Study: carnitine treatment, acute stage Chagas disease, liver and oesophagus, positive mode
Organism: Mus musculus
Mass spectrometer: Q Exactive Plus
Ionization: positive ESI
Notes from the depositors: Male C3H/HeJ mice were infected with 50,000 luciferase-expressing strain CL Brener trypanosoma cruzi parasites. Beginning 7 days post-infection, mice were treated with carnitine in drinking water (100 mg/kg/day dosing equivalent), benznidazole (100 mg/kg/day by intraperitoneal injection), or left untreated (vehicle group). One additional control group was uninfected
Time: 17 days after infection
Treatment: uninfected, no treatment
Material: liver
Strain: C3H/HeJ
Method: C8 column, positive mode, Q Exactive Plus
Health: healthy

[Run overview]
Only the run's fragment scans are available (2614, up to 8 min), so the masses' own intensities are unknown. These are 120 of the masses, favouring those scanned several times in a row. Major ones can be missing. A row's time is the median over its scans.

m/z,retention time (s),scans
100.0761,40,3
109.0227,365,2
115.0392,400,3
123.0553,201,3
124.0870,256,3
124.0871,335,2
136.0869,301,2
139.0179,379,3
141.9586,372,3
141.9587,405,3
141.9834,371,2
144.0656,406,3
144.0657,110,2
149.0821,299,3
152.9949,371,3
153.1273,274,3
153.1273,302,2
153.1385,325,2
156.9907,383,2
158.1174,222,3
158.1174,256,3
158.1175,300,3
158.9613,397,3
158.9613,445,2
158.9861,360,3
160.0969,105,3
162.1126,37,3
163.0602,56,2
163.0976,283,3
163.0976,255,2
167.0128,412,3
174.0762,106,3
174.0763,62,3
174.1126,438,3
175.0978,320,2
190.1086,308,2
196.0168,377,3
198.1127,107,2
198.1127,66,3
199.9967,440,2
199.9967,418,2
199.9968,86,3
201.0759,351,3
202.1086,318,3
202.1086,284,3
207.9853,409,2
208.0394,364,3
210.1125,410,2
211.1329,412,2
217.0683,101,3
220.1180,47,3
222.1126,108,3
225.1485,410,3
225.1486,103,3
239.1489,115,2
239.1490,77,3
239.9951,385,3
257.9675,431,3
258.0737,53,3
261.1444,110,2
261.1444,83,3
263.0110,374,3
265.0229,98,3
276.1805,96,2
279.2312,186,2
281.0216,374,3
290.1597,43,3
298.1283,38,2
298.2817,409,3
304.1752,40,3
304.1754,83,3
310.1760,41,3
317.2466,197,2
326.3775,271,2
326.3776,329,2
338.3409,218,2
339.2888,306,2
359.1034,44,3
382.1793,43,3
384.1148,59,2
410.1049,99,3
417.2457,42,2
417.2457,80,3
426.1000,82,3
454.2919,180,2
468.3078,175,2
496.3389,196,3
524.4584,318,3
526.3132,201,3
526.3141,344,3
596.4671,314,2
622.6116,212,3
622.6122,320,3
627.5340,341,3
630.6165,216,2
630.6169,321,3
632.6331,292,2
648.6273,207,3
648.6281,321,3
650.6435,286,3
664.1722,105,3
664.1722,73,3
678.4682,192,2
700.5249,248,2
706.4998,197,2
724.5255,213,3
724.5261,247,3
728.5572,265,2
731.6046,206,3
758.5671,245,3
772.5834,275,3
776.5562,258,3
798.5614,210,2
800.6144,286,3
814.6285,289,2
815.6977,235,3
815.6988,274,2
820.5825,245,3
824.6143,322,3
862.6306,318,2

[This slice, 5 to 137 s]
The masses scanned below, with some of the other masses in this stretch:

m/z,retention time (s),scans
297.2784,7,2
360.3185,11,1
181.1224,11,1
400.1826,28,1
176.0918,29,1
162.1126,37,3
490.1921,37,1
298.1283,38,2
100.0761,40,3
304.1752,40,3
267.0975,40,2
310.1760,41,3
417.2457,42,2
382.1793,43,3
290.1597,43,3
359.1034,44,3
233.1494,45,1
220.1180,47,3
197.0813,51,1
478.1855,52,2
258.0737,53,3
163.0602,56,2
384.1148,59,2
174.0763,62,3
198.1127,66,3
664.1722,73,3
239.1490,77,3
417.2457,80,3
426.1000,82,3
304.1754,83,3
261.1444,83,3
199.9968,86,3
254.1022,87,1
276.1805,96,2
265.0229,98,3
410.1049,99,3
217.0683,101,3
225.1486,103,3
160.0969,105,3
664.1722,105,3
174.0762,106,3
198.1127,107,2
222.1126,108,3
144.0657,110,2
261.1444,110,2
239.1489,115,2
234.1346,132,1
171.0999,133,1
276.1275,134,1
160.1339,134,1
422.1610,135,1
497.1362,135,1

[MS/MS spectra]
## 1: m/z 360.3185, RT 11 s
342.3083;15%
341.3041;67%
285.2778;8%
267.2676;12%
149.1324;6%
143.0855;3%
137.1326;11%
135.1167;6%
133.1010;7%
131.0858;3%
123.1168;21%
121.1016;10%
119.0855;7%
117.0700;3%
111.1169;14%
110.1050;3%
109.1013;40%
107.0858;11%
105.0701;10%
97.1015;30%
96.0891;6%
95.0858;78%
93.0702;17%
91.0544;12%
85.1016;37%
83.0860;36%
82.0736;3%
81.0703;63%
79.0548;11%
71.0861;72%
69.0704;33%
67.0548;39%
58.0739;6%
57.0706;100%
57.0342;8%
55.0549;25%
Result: A weak lead: MG 18:0, C21H42O4, [M+H]+. The selected precursor is its M+1 isotope peak. (p = 0.61)

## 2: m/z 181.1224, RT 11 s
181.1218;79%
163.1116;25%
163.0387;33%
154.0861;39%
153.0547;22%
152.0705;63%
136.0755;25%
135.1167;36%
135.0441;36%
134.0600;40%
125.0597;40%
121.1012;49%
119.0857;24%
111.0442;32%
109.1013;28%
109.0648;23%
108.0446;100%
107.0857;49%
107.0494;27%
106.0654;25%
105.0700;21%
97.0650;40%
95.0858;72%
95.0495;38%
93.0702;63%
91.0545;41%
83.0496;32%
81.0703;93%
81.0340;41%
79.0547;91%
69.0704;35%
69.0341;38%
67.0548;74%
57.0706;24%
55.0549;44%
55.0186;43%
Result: Composition C11H17O2+; not identified further. (p = 1.00).
Fragment ions:
181.1218 C11H17O2+ precursor
163.1116 C11H15O+
135.1167 C10H15+
125.0597 C7H9O2+
121.1012 C9H13+
119.0857 C9H11+
111.0442 C6H7O2+
109.1013 C8H13+
109.0648 C7H9O+
107.0857 C8H11+
107.0494 C7H7O+
105.0700 C8H9+
97.0650 C6H9O+
95.0858 C7H11+
95.0495 C6H7O+
93.0702 C7H9+
91.0545 C7H7+
83.0496 C5H7O+
81.0703 C6H9+
81.0340 C5H5O+
79.0547 C6H7+
69.0704 C5H9+
69.0341 C4H5O+
67.0548 C5H7+
57.0706 C4H9+
55.0549 C4H7+
55.0186 C3H3O+

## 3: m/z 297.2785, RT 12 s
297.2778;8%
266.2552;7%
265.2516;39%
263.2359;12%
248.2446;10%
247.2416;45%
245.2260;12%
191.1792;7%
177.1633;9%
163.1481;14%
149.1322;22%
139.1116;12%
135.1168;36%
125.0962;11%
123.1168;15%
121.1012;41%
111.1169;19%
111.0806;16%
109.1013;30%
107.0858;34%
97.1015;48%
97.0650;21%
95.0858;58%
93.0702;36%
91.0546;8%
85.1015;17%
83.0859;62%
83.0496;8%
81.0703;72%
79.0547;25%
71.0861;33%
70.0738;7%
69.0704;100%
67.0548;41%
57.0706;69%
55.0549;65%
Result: A weak lead: FA 18:1 methyl ester, C19H36O2, [M+H]+. (p = 0.64).
Fragment ions:
297.2778 C19H37O2+ precursor
265.2516 C18H33O+
247.2416 C18H31+
245.2260 C18H29+
163.1481 C12H19+
149.1322 C11H17+
139.1116 C9H15O+
135.1168 C10H15+
125.0962 C8H13O+
123.1168 C9H15+
121.1012 C9H13+
111.1169 C8H15+
111.0806 C7H11O+
109.1013 C8H13+
107.0858 C8H11+
97.1015 C7H13+
97.0650 C6H9O+
95.0858 C7H11+
93.0702 C7H9+
91.0546 C7H7+
85.1015 C6H13+
83.0859 C6H11+
83.0496 C5H7O+
81.0703 C6H9+
79.0547 C6H7+
71.0861 C5H11+
69.0704 C5H9+
67.0548 C5H7+
57.0706 C4H9+
55.0549 C4H7+

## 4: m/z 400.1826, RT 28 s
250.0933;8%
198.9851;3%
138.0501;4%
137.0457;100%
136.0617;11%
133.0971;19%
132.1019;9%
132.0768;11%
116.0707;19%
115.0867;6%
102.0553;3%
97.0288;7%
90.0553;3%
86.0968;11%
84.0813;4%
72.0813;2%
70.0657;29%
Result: Low-mass fragments fit 133.0971 C5H13N2O2+, 116.0707 C5H10NO2+, 115.0867 C5H11N2O+, 97.0288 C5H5O2+, 86.0968 C5H12N+, 70.0657 C4H8N+. Commonly read as 70.0657 (proline immonium), though other structures fit. Candidate ion formulas, none certain: C16H26N5O7+, score 0.17.

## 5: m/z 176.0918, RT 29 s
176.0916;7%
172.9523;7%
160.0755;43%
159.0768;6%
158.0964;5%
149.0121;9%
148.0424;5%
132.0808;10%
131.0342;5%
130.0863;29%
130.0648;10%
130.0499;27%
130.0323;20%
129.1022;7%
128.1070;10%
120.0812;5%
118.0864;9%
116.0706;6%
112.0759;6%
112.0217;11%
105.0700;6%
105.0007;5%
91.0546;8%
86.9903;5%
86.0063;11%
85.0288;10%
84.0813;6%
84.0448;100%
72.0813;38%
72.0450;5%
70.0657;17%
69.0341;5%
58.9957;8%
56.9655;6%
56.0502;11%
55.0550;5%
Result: Ion C7H14NO4+, likely [M+H]+ of C7H13NO4; structure open. (p = 0.94). Class: Carboxylic acids and derivatives.
Fragment ions:
176.0916 C7H14NO4+ precursor
130.0863 C6H12NO2+
130.0499 C5H8NO3+
118.0864 C5H12NO2+
116.0706 C5H10NO2+
112.0759 C6H10NO+
85.0288 C4H5O2+
84.0813 C5H10N+
84.0448 C4H6NO+
72.0813 C4H10N+
72.0450 C3H6NO+
70.0657 C4H8N+
69.0341 C4H5O+
56.0502 C3H6N+
55.0550 C4H7+
Candidates for C7H13NO4 [M+H]+, with the chance of each:
Poly(gamma-ethyl L-glutamate), CCOC(=O)CCC(N)C(=O)O: 0.13
none of these: 0.87

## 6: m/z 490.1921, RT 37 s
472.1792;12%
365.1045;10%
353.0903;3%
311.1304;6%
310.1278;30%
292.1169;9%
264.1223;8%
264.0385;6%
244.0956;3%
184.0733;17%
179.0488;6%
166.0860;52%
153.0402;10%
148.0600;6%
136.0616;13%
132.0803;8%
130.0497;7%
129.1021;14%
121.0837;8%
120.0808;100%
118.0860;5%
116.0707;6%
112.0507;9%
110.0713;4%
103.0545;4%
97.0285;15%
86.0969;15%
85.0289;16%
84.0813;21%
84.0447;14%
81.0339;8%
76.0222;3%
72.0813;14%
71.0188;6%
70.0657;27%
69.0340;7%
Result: Ion C21H32NO12+, likely [M+H]+ of C21H31NO12; structure open. (p = 0.93).
Fragment ions:
310.1278 C15H20NO6+
292.1169 C15H18NO5+
264.1223 C14H18NO4+
179.0488 C13H7O+
166.0860 C9H12NO2+
153.0402 C4H9O6+
148.0600 C5H10NO4+
136.0616 C4H10NO4+
132.0803 C9H10N+
130.0497 C5H8NO3+
120.0808 C8H10N+
118.0860 C5H12NO2+
116.0707 C5H10NO2+
97.0285 C5H5O2+
86.0969 C5H12N+
85.0289 C4H5O2+
84.0813 C5H10N+
84.0447 C4H6NO+
81.0339 C5H5O+
72.0813 C4H10N+
70.0657 C4H8N+
69.0340 C4H5O+

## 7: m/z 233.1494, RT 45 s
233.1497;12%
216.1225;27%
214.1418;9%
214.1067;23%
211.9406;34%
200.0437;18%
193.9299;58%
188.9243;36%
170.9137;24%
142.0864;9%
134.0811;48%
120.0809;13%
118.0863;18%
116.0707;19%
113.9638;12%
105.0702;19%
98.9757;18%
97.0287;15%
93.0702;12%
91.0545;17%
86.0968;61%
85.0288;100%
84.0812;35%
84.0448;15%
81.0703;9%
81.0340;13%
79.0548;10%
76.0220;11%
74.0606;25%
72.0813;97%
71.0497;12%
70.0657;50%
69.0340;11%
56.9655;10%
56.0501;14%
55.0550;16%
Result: Ion C10H21N2O4+, likely [M+NH4]+ of C10H17NO4; structure open. (p = 0.90).
Fragment ions:
233.1497 C10H21N2O4+ precursor
216.1225 C10H18NO4+
142.0864 C7H12NO2+
134.0811 C5H12NO3+
120.0809 C8H10N+
118.0863 C5H12NO2+
116.0707 C5H10NO2+
105.0702 C8H9+
97.0287 C5H5O2+
93.0702 C7H9+
91.0545 C7H7+
86.0968 C5H12N+
85.0288 C4H5O2+
84.0812 C5H10N+
84.0448 C4H6NO+
81.0703 C6H9+
81.0340 C5H5O+
79.0548 C6H7+
74.0606 C3H8NO+
72.0813 C4H10N+
71.0497 C4H7O+
70.0657 C4H8N+
69.0340 C4H5O+
56.0501 C3H6N+
55.0550 C4H7+

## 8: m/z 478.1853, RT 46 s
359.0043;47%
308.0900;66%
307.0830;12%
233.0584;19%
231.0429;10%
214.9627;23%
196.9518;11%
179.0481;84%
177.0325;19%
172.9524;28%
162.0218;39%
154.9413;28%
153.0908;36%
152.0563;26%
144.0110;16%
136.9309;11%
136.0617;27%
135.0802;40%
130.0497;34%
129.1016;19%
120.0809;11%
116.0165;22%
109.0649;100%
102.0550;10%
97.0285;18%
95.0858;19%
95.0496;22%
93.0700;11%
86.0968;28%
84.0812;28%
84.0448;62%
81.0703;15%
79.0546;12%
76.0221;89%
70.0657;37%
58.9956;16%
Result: Low-mass fragments fit 130.0497 C5H8NO3+, 120.0809 C8H10N+, 102.0550 C4H8NO2+, 95.0858 C7H11+, 95.0496 C6H7O+, 93.0700 C7H9+, 86.0968 C5H12N+, 84.0812 C5H10N+, 84.0448 C4H6NO+, 81.0703 C6H9+, 79.0546 C6H7+, 70.0657 C4H8N+. Commonly read as 86.0968 (leucine or isoleucine immonium), 84.0812 (lysine or pipecolate immonium), 84.0448 (glutamate or glutamine fragment), though other structures fit.

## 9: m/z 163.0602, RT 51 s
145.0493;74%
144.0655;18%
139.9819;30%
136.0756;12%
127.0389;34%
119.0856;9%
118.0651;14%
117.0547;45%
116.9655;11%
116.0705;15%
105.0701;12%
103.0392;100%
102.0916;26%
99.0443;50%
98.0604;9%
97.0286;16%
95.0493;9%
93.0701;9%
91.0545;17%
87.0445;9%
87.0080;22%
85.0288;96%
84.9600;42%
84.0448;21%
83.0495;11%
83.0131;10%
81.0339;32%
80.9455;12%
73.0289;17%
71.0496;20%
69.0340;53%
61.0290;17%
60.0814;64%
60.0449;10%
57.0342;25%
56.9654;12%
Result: Composition C6H11O5+; not identified further. (p = 0.99).
Fragment ions:
145.0493 C6H9O4+
127.0389 C6H7O3+
117.0547 C5H9O3+
103.0392 C4H7O3+
99.0443 C5H7O2+
97.0286 C5H5O2+
87.0445 C4H7O2+
87.0080 C3H3O3+
85.0288 C4H5O2+
83.0495 C5H7O+
83.0131 C4H3O2+
81.0339 C5H5O+
73.0289 C3H5O2+
71.0496 C4H7O+
69.0340 C4H5O+
61.0290 C2H5O2+
57.0342 C3H5O+

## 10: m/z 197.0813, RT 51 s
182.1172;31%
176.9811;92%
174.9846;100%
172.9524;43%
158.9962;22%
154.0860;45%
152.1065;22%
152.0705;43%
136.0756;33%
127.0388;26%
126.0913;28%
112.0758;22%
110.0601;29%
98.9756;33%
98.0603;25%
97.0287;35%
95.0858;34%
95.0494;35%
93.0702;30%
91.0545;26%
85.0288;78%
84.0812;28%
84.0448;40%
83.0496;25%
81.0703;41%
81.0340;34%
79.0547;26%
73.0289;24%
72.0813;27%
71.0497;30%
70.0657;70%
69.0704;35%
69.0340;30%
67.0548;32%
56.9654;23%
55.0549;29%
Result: Low-mass fragments fit 97.0287 C5H5O2+, 95.0858 C7H11+, 95.0494 C6H7O+, 93.0702 C7H9+, 91.0545 C7H7+, 85.0288 C4H5O2+, 83.0496 C5H7O+, 81.0703 C6H9+, 81.0340 C5H5O+, 79.0547 C6H7+, 73.0289 C3H5O2+, 71.0497 C4H7O+, 69.0704 C5H9+, 69.0340 C4H5O+, 67.0548 C5H7+, 55.0549 C4H7+. Commonly read as 91.0545 (benzyl or tropylium), though other structures fit.

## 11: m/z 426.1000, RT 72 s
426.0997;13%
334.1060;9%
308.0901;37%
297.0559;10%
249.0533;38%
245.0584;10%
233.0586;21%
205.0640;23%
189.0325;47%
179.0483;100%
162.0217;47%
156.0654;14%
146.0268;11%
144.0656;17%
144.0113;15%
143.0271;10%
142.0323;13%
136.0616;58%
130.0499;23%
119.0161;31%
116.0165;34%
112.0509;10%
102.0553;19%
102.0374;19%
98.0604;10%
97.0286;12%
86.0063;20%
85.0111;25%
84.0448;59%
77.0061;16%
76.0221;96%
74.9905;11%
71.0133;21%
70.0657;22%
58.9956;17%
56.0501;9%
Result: Ion C14H24N3O8S2+, likely [M+H]+ of C14H23N3O8S2; structure open. (p = 0.91).
Fragment ions:
426.0997 C14H24N3O8S2+ precursor
334.1060 C12H20N3O6S+
297.0559 C12H13N2O5S+
245.0584 C9H13N2O4S+
205.0640 C7H13N2O3S+
179.0483 C5H11N2O3S+
162.0217 C5H8NO3S+
156.0654 C7H10NO3+
146.0268 C5H8NO2S+
144.0656 C6H10NO3+
144.0113 C5H6NO2S+
143.0271 C5H7N2OS+
142.0323 C6H8NOS+
136.0616 C4H10NO4+
130.0499 C5H8NO3+
119.0161 C4H7O2S+
116.0165 C4H6NOS+
112.0509 C4H6N3O+
102.0553 C4H8NO2+
102.0374 C4H8NS+
98.0604 C5H8NO+
97.0286 C5H5O2+
86.0063 C3H4NS+
85.0111 C4H5S+
84.0448 C4H6NO+
77.0061 C2H5OS+
76.0221 C2H6NS+
74.9905 C2H3OS+
71.0133 C3H3O2+
70.0657 C4H8N+
58.9956 C2H3S+
56.0501 C3H6N+
Candidates for C14H23N3O8S2 [M+H]+, with the chance of each:
CSC(CC(=O)O)SCC(NC(=O)CCC(N)C(=O)O)C(=O)NCC(=O)O (in silico): 0.22
none of these: 0.78

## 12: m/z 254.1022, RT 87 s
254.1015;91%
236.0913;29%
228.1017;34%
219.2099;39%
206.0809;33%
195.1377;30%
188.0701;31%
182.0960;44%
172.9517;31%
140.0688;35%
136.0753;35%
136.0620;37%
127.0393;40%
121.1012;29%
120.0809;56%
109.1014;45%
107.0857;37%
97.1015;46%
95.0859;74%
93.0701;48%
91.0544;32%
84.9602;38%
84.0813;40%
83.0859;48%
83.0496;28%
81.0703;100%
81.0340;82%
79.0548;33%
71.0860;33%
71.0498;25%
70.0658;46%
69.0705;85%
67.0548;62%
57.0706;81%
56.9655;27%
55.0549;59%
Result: Level 4: C12H16NO5+.
Fragment ions:
254.1015 C12H16NO5+ precursor
236.0913 C12H14NO4+
206.0809 C11H12NO3+
188.0701 C11H10NO2+
136.0753 C8H10NO+
127.0393 C6H7O3+
121.1012 C9H13+
120.0809 C8H10N+
109.1014 C8H13+
107.0857 C8H11+
97.1015 C7H13+
95.0859 C7H11+
93.0701 C7H9+
91.0544 C7H7+
84.0813 C5H10N+
83.0859 C6H11+
83.0496 C5H7O+
81.0703 C6H9+
81.0340 C5H5O+
79.0548 C6H7+
71.0860 C5H11+
71.0498 C4H7O+
70.0658 C4H8N+
69.0705 C5H9+
67.0548 C5H7+
57.0706 C4H9+
55.0549 C4H7+

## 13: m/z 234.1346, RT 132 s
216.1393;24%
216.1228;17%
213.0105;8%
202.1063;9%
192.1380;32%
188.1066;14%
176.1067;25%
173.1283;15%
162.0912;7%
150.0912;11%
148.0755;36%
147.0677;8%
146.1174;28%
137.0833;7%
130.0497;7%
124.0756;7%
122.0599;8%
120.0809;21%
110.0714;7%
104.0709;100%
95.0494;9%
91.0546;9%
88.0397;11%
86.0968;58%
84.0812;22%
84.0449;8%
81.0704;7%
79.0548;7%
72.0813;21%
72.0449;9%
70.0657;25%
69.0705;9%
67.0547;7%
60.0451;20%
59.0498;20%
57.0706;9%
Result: Ion C10H20NO5+, likely [M+H]+ of C10H19NO5; structure open. (p = 0.90). Class: Carboxylic acids and derivatives. A better scan would help confirm this.
Fragment ions:
216.1228 C10H18NO4+
162.0912 C10H12NO+
150.0912 C9H12NO+
148.0755 C9H10NO+
146.1174 C7H16NO2+
130.0497 C5H8NO3+
124.0756 C7H10NO+
122.0599 C7H8NO+
120.0809 C8H10N+
104.0709 C4H10NO2+
95.0494 C6H7O+
91.0546 C7H7+
88.0397 C3H6NO2+
86.0968 C5H12N+
84.0812 C5H10N+
84.0449 C4H6NO+
81.0704 C6H9+
79.0548 C6H7+
72.0813 C4H10N+
72.0449 C3H6NO+
70.0657 C4H8N+
69.0705 C5H9+
67.0547 C5H7+
60.0451 C2H6NO+
59.0498 C3H7O+
57.0706 C4H9+
Candidates for C10H19NO5 [M+H]+, with the chance of each:
Methyl pantothenate, COC(=O)CCNC(=O)C(O)C(C)(C)CO: 0.44
CC(CC(=O)O)NC(=O)C(O)C(C)(C)CO: 0.03
none of these: 0.53

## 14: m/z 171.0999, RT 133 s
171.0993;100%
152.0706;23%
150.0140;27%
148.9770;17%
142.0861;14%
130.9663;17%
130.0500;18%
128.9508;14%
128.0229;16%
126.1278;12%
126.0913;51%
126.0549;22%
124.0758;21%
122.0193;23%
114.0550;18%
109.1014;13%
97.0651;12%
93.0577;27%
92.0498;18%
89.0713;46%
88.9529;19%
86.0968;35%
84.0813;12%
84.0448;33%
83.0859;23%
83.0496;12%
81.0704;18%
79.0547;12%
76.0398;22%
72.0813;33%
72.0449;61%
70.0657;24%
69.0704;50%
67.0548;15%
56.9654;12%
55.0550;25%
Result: Low-mass fragments fit 114.0550 C5H8NO2+, 109.1014 C8H13+, 97.0651 C6H9O+.

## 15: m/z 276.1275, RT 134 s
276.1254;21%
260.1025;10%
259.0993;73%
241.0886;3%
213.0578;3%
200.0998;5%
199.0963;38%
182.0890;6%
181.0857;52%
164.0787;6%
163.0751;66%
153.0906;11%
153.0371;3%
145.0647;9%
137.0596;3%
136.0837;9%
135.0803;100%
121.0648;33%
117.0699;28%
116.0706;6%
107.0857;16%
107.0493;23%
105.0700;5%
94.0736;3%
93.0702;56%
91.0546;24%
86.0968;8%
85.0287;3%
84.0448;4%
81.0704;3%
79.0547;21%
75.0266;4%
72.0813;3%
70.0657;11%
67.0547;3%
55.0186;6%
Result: Ion C12H22NO4S+, likely [M+NH4]+ of C12H18O4S; structure open. (p = 0.81).
Fragment ions:
276.1254 C12H22NO4S+ precursor
259.0993 C12H19O4S+
199.0963 C10H15O4+
181.0857 C10H13O3+
163.0751 C10H11O2+
153.0906 C9H13O2+
145.0647 C10H9O+
135.0803 C9H11O+
121.0648 C8H9O+
117.0699 C9H9+
107.0857 C8H11+
107.0493 C7H7O+
105.0700 C8H9+
93.0702 C7H9+
91.0546 C7H7+
79.0547 C6H7+
75.0266 C3H7S+
55.0186 C3H3O+

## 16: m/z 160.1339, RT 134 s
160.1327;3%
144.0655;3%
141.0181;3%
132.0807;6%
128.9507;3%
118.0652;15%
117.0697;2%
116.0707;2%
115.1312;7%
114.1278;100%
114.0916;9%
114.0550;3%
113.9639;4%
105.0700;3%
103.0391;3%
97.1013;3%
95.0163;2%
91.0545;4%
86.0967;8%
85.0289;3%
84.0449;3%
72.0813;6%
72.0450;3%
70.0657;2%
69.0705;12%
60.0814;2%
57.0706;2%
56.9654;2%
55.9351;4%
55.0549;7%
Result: Composition C8H18NO2+; not identified further. (p = 1.00). Class: Carboxylic acids and derivatives.
Fragment ions:
160.1327 C8H18NO2+ precursor
114.1278 C7H16N+
114.0916 C6H12NO+
86.0967 C5H12N+
72.0813 C4H10N+
69.0705 C5H9+
55.0549 C4H7+

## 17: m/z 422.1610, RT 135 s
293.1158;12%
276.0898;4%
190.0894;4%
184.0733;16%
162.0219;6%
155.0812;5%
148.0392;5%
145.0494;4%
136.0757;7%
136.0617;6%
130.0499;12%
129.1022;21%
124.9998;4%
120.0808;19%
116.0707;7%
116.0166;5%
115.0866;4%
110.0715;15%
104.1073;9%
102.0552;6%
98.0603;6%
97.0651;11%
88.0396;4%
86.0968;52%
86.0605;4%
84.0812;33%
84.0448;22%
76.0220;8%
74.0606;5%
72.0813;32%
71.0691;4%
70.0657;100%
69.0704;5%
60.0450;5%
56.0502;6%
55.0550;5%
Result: Low-mass fragments fit 130.0499 C5H8NO3+, 120.0808 C8H10N+, 116.0707 C5H10NO2+, 104.1073 C5H14NO+, 102.0552 C4H8NO2+, 98.0603 C5H8NO+, 97.0651 C6H9O+, 86.0968 C5H12N+, 84.0812 C5H10N+, 84.0448 C4H6NO+, 72.0813 C4H10N+, 70.0657 C4H8N+, 69.0704 C5H9+, 56.0502 C3H6N+. Commonly read as 120.0808 (phenylalanine immonium), 84.0812 (lysine or pipecolate immonium), 84.0448 (glutamate or glutamine fragment), though other structures fit.

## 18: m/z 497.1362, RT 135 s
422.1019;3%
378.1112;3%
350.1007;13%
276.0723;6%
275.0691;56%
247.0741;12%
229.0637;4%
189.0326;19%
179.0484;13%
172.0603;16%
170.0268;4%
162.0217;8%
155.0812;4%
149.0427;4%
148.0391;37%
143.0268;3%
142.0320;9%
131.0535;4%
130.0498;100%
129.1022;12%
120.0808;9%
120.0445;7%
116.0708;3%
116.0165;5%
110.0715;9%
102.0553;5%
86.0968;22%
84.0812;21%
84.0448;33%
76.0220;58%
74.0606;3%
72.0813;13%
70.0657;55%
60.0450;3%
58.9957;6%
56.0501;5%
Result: Ion C20H25N4O9S+, likely [M+H]+ of C20H24N4O9S; structure open. (p = 0.82).
Fragment ions:
275.0691 C10H15N2O5S+
247.0741 C9H15N2O4S+
189.0326 C6H9N2O3S+
179.0484 C5H11N2O3S+
172.0603 C7H10NO4+
162.0217 C5H8NO3S+
148.0391 C8H6NO2+
142.0320 C6H8NOS+
130.0498 C5H8NO3+
129.1022 C6H13N2O+
120.0808 C8H10N+
120.0445 C7H6NO+
116.0165 C4H6NOS+
110.0715 C5H8N3+
102.0553 C4H8NO2+
86.0968 C5H12N+
84.0812 C5H10N+
84.0448 C4H6NO+
76.0220 C2H6NS+
72.0813 C4H10N+
70.0657 C4H8N+
58.9957 C2H3S+
56.0501 C3H6N+
Candidates for C20H24N4O9S [M+H]+, with the chance of each:
CC(=O)NC(CCC(=O)NC(CSC(=O)c1ccccc1NC=O)C(=O)NCC(=O)O)C(=O)O (in silico): 0.17
none of these: 0.83

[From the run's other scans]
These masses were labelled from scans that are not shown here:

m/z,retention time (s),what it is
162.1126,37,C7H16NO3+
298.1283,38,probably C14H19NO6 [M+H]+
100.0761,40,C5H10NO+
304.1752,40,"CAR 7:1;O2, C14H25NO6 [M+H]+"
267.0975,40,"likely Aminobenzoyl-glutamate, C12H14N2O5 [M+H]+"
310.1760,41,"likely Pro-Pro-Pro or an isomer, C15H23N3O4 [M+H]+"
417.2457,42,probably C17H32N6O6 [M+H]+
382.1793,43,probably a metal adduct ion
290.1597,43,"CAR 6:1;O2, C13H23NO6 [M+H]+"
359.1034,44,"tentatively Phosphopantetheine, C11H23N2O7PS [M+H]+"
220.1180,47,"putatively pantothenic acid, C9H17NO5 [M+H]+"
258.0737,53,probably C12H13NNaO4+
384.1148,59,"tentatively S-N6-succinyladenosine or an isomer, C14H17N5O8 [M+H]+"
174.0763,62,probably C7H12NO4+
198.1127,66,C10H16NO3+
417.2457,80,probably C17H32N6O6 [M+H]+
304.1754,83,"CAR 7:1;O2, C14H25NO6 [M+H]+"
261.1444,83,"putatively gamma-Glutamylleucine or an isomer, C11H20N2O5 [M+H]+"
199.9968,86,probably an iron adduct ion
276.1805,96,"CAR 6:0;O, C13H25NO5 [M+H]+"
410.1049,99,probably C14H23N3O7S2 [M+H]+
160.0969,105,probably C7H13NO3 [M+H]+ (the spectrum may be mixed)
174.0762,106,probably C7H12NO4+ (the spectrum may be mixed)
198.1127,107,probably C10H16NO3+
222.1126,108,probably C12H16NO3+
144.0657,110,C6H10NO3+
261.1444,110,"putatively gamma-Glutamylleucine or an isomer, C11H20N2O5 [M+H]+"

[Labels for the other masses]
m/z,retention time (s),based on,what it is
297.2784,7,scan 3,"tentatively FA 18:1 methyl ester, C19H36O2 [M+H]+"
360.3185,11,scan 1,perhaps an isotope peak of C21H43O4+
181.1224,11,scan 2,C11H17O2+
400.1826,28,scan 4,unlabelled
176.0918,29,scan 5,probably C7H13NO4 [M+H]+
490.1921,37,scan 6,probably C21H31NO12 [M+H]+
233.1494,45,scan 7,probably C10H17NO4 [M+NH4]+
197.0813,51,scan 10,unlabelled
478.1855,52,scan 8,unlabelled
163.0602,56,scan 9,C6H11O5+
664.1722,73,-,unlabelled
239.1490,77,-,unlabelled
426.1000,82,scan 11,probably C14H23N3O8S2 [M+H]+
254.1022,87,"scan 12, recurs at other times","C12H16NO5+ (perhaps background, or a peak's tail)"
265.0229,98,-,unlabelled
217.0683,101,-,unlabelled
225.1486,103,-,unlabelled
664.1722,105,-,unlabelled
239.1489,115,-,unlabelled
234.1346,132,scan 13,probably C10H19NO5 [M+H]+
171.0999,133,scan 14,unlabelled
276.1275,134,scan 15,probably C12H18O4S [M+NH4]+
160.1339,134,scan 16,C8H18NO2+
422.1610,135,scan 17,unlabelled
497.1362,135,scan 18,probably C20H24N4O9S [M+H]+